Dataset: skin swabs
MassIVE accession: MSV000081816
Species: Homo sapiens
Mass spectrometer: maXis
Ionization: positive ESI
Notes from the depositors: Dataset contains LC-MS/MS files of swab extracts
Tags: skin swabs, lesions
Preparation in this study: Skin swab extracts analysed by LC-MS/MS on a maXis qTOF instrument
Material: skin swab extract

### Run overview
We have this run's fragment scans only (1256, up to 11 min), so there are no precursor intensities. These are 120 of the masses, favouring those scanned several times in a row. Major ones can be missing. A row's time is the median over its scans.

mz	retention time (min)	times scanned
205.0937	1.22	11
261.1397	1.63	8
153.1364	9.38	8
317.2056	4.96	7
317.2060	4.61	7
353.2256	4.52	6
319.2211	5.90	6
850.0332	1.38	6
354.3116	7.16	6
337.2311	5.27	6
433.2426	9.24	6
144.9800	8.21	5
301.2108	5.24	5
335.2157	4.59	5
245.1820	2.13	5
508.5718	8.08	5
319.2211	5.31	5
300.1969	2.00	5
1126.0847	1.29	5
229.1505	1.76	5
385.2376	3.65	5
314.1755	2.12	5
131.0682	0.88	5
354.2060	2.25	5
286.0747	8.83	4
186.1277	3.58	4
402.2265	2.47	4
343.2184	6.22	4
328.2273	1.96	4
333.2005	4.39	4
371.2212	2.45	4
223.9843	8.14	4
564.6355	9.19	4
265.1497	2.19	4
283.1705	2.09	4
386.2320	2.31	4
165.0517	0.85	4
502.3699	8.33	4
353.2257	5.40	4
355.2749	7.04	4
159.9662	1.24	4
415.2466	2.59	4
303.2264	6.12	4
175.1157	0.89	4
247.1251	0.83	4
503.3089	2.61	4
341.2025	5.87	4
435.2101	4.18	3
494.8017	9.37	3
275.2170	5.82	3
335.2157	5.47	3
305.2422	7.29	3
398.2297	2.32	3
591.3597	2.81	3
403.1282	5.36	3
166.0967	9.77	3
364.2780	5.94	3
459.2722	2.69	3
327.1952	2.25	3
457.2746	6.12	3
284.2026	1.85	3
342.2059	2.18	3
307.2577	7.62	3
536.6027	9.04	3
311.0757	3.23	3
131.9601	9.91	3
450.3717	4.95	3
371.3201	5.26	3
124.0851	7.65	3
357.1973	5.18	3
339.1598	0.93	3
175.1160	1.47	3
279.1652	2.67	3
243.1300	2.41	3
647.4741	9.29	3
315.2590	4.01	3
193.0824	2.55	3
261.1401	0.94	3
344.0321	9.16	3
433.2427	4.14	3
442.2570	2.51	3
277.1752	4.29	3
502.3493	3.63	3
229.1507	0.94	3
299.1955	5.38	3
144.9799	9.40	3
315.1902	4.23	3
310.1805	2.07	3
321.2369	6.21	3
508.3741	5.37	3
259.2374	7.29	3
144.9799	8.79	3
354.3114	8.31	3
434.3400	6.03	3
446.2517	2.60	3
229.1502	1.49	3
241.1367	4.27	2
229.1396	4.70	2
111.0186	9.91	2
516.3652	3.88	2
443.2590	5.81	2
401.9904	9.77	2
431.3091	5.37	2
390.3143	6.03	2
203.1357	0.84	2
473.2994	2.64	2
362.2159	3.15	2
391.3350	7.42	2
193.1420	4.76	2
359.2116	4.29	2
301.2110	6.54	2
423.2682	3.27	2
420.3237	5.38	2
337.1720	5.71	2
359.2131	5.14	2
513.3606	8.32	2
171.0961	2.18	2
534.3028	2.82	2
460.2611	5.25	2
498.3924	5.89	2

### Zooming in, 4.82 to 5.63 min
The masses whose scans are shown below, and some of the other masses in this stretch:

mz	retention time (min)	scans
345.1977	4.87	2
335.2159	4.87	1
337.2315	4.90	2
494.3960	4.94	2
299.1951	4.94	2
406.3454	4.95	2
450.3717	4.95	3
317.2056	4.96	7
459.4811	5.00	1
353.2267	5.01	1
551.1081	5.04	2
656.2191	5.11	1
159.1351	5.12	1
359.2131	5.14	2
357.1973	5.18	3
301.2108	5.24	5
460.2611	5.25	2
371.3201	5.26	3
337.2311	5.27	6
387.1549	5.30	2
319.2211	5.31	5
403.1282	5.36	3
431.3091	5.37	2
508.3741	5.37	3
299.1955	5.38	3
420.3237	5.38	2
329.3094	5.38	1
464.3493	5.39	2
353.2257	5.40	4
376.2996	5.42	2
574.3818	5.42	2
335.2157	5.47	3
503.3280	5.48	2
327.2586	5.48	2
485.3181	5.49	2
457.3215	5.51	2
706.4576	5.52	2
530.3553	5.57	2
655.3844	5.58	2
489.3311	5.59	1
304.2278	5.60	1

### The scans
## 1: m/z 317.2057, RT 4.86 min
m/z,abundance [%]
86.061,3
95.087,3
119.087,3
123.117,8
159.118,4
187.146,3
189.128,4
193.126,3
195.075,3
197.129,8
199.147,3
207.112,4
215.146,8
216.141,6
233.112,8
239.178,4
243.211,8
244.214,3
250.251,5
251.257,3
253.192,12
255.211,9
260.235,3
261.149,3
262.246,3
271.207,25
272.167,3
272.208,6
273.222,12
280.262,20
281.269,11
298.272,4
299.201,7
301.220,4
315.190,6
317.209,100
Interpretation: Losses from the precursor: CH2O2 + H2O to 253.192. Ion formula probably C15H29N2O5+. This spectrum alone may not be enough to confirm it.

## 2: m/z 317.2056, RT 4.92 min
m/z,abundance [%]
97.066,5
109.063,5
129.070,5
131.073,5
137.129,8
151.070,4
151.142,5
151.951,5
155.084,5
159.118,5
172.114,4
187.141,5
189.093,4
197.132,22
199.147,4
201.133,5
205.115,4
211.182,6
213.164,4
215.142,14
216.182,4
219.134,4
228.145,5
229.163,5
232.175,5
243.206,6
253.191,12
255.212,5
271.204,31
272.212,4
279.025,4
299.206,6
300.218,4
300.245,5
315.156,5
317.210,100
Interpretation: Losses from the precursor: CH2O2 + H2O to 253.191, C2H2O3 to 243.206. Ion formula probably C18H30NaO3+. This spectrum alone may not be enough to confirm it. (p = 0.68)

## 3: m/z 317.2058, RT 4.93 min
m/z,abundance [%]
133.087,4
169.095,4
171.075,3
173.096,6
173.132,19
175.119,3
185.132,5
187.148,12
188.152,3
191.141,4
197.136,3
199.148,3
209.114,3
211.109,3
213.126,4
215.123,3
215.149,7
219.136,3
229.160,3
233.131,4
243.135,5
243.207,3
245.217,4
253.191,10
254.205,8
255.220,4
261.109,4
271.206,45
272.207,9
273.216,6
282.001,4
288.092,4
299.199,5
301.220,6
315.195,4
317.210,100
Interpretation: Losses from the precursor: CO2 to 273.216, CH2O2 + H2O to 253.191. Ion formula probably C18H30NaO3+. This spectrum alone may not be enough to confirm it.

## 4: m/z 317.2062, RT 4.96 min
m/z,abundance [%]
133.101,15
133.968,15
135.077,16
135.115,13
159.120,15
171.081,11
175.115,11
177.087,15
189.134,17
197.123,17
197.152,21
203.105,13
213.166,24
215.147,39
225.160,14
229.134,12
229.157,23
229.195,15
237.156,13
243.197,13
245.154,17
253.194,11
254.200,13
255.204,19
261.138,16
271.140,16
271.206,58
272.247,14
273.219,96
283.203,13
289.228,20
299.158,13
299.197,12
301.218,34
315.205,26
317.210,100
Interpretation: Losses from the precursor: H2O to 299.197. No confident formula. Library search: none.

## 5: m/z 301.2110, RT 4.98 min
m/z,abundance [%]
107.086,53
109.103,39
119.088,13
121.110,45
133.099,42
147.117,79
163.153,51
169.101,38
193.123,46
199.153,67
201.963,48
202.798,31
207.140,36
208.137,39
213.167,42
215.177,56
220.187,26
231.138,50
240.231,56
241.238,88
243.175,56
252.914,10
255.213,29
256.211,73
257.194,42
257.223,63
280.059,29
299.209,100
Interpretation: Losses from the precursor: CO2 to 257.223. Fragments with one fitting formula: 147.117 C11H15+, 109.103 C8H13+. No confident formula. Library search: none.

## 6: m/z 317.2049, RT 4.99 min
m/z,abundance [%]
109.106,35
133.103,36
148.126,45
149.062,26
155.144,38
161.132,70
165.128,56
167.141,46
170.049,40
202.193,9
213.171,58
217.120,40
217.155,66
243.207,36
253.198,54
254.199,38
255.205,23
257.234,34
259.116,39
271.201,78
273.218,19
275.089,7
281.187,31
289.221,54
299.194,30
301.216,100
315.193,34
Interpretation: Losses from the precursor: H2O to 299.194, CH2O2 to 271.201, C2H2O3 to 243.207. No confident formula. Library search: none.

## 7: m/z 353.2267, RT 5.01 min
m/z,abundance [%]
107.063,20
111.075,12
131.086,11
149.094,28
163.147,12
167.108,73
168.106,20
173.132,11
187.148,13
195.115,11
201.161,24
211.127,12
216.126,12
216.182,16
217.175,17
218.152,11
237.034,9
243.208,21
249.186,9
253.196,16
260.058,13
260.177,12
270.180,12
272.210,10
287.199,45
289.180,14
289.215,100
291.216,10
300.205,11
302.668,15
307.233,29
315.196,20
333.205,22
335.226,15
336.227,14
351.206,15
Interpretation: Ion formula probably C20H31O5+. What was isolated is the M+2 isotope of that ion. (p = 0.60)

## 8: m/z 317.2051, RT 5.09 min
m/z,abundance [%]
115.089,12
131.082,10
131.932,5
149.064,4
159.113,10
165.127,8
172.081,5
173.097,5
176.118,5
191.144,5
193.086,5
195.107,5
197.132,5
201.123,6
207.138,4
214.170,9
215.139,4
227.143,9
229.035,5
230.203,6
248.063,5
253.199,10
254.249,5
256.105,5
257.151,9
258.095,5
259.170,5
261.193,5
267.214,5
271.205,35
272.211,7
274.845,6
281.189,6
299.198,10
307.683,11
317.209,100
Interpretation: Ion formula probably C15H29N2O5+. This scan alone may not settle the call.

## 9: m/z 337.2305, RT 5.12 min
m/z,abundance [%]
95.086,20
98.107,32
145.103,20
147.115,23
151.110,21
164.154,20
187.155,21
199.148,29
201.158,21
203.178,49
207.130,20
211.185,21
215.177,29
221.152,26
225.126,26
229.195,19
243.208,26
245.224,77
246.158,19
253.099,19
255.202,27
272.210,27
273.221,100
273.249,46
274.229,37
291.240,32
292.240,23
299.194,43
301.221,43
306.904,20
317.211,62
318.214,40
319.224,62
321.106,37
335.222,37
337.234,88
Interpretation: Ion formula probably C20H31O4+. What was isolated is the M+2 isotope of that ion.

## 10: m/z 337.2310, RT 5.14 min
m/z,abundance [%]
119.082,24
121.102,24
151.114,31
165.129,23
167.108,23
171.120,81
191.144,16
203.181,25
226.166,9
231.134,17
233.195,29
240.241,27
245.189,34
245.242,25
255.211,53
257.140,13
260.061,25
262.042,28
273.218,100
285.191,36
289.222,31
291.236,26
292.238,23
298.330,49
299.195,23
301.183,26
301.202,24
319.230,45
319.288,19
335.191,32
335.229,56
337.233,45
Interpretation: Fragments with one fitting formula: 165.129 C11H17O+, 121.102 C9H13+. No confident formula. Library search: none.

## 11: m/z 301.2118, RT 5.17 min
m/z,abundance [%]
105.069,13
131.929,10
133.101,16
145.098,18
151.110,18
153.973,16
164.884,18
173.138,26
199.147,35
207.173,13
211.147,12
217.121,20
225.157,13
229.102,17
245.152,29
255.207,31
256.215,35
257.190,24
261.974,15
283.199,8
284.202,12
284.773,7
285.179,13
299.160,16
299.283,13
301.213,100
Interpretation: Possibly a dimer of the ion at 151.110. Losses from the precursor: H2O to 283.199, CH2O2 to 255.207. Formula candidates: C15H29N2O4+, score 0.47. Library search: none.

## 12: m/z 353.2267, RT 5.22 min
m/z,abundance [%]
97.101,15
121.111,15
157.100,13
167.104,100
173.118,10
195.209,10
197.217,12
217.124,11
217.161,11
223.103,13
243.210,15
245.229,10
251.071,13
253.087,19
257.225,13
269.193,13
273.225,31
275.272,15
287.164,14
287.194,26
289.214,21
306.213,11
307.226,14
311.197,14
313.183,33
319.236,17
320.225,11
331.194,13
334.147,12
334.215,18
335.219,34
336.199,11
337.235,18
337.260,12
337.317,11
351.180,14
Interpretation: Losses from the precursor: H2O to 335.219. Ion formula probably C20H31O5+. What was isolated is the M+2 isotope of that ion.

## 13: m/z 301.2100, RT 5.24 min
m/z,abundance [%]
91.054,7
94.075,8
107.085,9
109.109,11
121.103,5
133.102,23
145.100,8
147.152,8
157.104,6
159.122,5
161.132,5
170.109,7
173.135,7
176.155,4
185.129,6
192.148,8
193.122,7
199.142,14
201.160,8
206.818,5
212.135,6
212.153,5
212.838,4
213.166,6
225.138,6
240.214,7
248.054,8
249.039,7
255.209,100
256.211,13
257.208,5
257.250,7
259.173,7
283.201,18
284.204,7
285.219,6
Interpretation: Losses from the precursor: H2O to 283.201. Ion formula probably C20H27O2+. What was isolated is the M+2 isotope of that ion. (p = 0.50)

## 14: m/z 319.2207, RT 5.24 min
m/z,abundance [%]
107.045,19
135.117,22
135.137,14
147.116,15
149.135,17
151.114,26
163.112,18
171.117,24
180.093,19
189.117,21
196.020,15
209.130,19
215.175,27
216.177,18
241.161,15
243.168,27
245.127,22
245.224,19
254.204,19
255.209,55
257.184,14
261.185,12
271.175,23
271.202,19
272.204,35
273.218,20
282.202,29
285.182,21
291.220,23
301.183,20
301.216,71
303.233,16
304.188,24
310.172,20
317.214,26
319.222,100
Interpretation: Ion formula probably C15H31N2O5+. This spectrum alone may not be enough to confirm it.

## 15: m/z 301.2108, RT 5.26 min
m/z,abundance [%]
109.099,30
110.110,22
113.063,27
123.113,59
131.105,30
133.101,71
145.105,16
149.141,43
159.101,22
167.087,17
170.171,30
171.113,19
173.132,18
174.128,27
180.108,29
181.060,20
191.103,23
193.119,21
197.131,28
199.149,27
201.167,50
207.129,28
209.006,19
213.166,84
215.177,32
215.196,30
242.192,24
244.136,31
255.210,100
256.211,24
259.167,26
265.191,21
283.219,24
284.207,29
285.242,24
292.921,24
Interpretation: Losses from the precursor: 2 H2O to 265.191. Fragments with one fitting formula: 149.141 C5H17N4O+. No confident formula. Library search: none.

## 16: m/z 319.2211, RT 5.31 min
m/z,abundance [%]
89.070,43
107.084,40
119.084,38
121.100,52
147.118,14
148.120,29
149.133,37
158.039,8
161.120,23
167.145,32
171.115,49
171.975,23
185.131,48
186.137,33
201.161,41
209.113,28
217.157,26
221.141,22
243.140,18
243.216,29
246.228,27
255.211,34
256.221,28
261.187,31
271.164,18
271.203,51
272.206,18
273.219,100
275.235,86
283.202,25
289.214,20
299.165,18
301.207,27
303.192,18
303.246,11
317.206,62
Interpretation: Losses from the precursor: 2 H2O to 283.202. Ion formula probably C20H29O3+. What was isolated is the M+2 isotope of that ion. (p = 0.61)

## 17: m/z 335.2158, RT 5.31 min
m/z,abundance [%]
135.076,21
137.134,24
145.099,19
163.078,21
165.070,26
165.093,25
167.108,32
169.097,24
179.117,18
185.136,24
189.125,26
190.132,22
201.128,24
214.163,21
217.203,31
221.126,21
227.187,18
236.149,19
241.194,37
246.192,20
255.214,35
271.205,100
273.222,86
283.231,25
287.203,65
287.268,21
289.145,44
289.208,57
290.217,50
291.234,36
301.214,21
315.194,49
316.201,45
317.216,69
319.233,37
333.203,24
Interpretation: Losses from the precursor: CH2O2 to 289.208. Ion formula probably C20H29O4+. What was isolated is the M+2 isotope of that ion.

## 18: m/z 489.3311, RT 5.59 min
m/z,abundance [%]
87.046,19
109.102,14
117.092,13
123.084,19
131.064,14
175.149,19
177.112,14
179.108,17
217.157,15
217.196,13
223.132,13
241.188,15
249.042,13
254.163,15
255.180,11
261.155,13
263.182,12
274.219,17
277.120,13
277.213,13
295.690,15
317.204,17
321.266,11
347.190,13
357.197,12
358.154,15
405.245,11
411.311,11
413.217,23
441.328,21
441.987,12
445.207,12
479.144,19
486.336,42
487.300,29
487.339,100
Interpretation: Losses from the precursor: CH4S to 441.328. Fragments with one fitting formula: 109.102 C8H13+. No confident formula. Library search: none.

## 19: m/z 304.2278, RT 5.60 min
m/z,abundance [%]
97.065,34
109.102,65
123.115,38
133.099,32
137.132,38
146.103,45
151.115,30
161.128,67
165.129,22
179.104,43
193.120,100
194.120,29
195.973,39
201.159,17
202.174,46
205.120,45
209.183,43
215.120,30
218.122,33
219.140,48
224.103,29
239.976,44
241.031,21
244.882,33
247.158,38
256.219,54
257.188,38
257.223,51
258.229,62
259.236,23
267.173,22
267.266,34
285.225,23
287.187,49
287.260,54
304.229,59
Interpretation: Assigned product ions: 219.140 C14H19O2+, 193.120 C12H17O2+, 109.102 C8H13+. Ion formula probably C19H30NO2+.

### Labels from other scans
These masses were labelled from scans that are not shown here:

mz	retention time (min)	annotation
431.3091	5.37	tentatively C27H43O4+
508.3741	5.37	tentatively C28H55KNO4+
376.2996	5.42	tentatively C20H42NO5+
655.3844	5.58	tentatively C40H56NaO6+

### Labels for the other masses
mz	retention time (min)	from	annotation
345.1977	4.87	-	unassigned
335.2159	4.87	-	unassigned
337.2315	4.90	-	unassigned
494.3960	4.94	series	probably a PEG-type polymer or detergent, in a series with steps of C2H4O
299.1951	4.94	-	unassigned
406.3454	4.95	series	probably a PEG-type polymer or detergent, in a series with steps of C2H4O
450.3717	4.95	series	probably a PEG-type polymer or detergent, in a series with steps of C2H4O
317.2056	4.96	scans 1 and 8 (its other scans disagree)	tentatively C15H29N2O5+
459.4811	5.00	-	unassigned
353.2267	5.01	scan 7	perhaps an isotope peak of C20H31O5+
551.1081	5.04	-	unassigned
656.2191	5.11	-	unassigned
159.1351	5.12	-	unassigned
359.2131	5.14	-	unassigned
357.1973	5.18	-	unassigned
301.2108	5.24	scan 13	perhaps an isotope peak of C20H27O2+
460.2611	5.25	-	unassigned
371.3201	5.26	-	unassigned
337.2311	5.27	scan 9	perhaps an isotope peak of C20H31O4+
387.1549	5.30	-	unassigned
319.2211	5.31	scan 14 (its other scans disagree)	tentatively C15H31N2O5+
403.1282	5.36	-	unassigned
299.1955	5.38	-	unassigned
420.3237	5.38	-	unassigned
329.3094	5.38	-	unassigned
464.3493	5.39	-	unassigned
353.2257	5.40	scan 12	perhaps an isotope peak of C20H31O5+
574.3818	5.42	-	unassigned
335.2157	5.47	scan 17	perhaps an isotope peak of C20H29O4+
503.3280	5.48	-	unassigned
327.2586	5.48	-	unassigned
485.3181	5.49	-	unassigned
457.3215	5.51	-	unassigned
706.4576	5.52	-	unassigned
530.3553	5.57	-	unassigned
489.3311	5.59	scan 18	unassigned
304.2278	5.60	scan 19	tentatively C19H30NO2+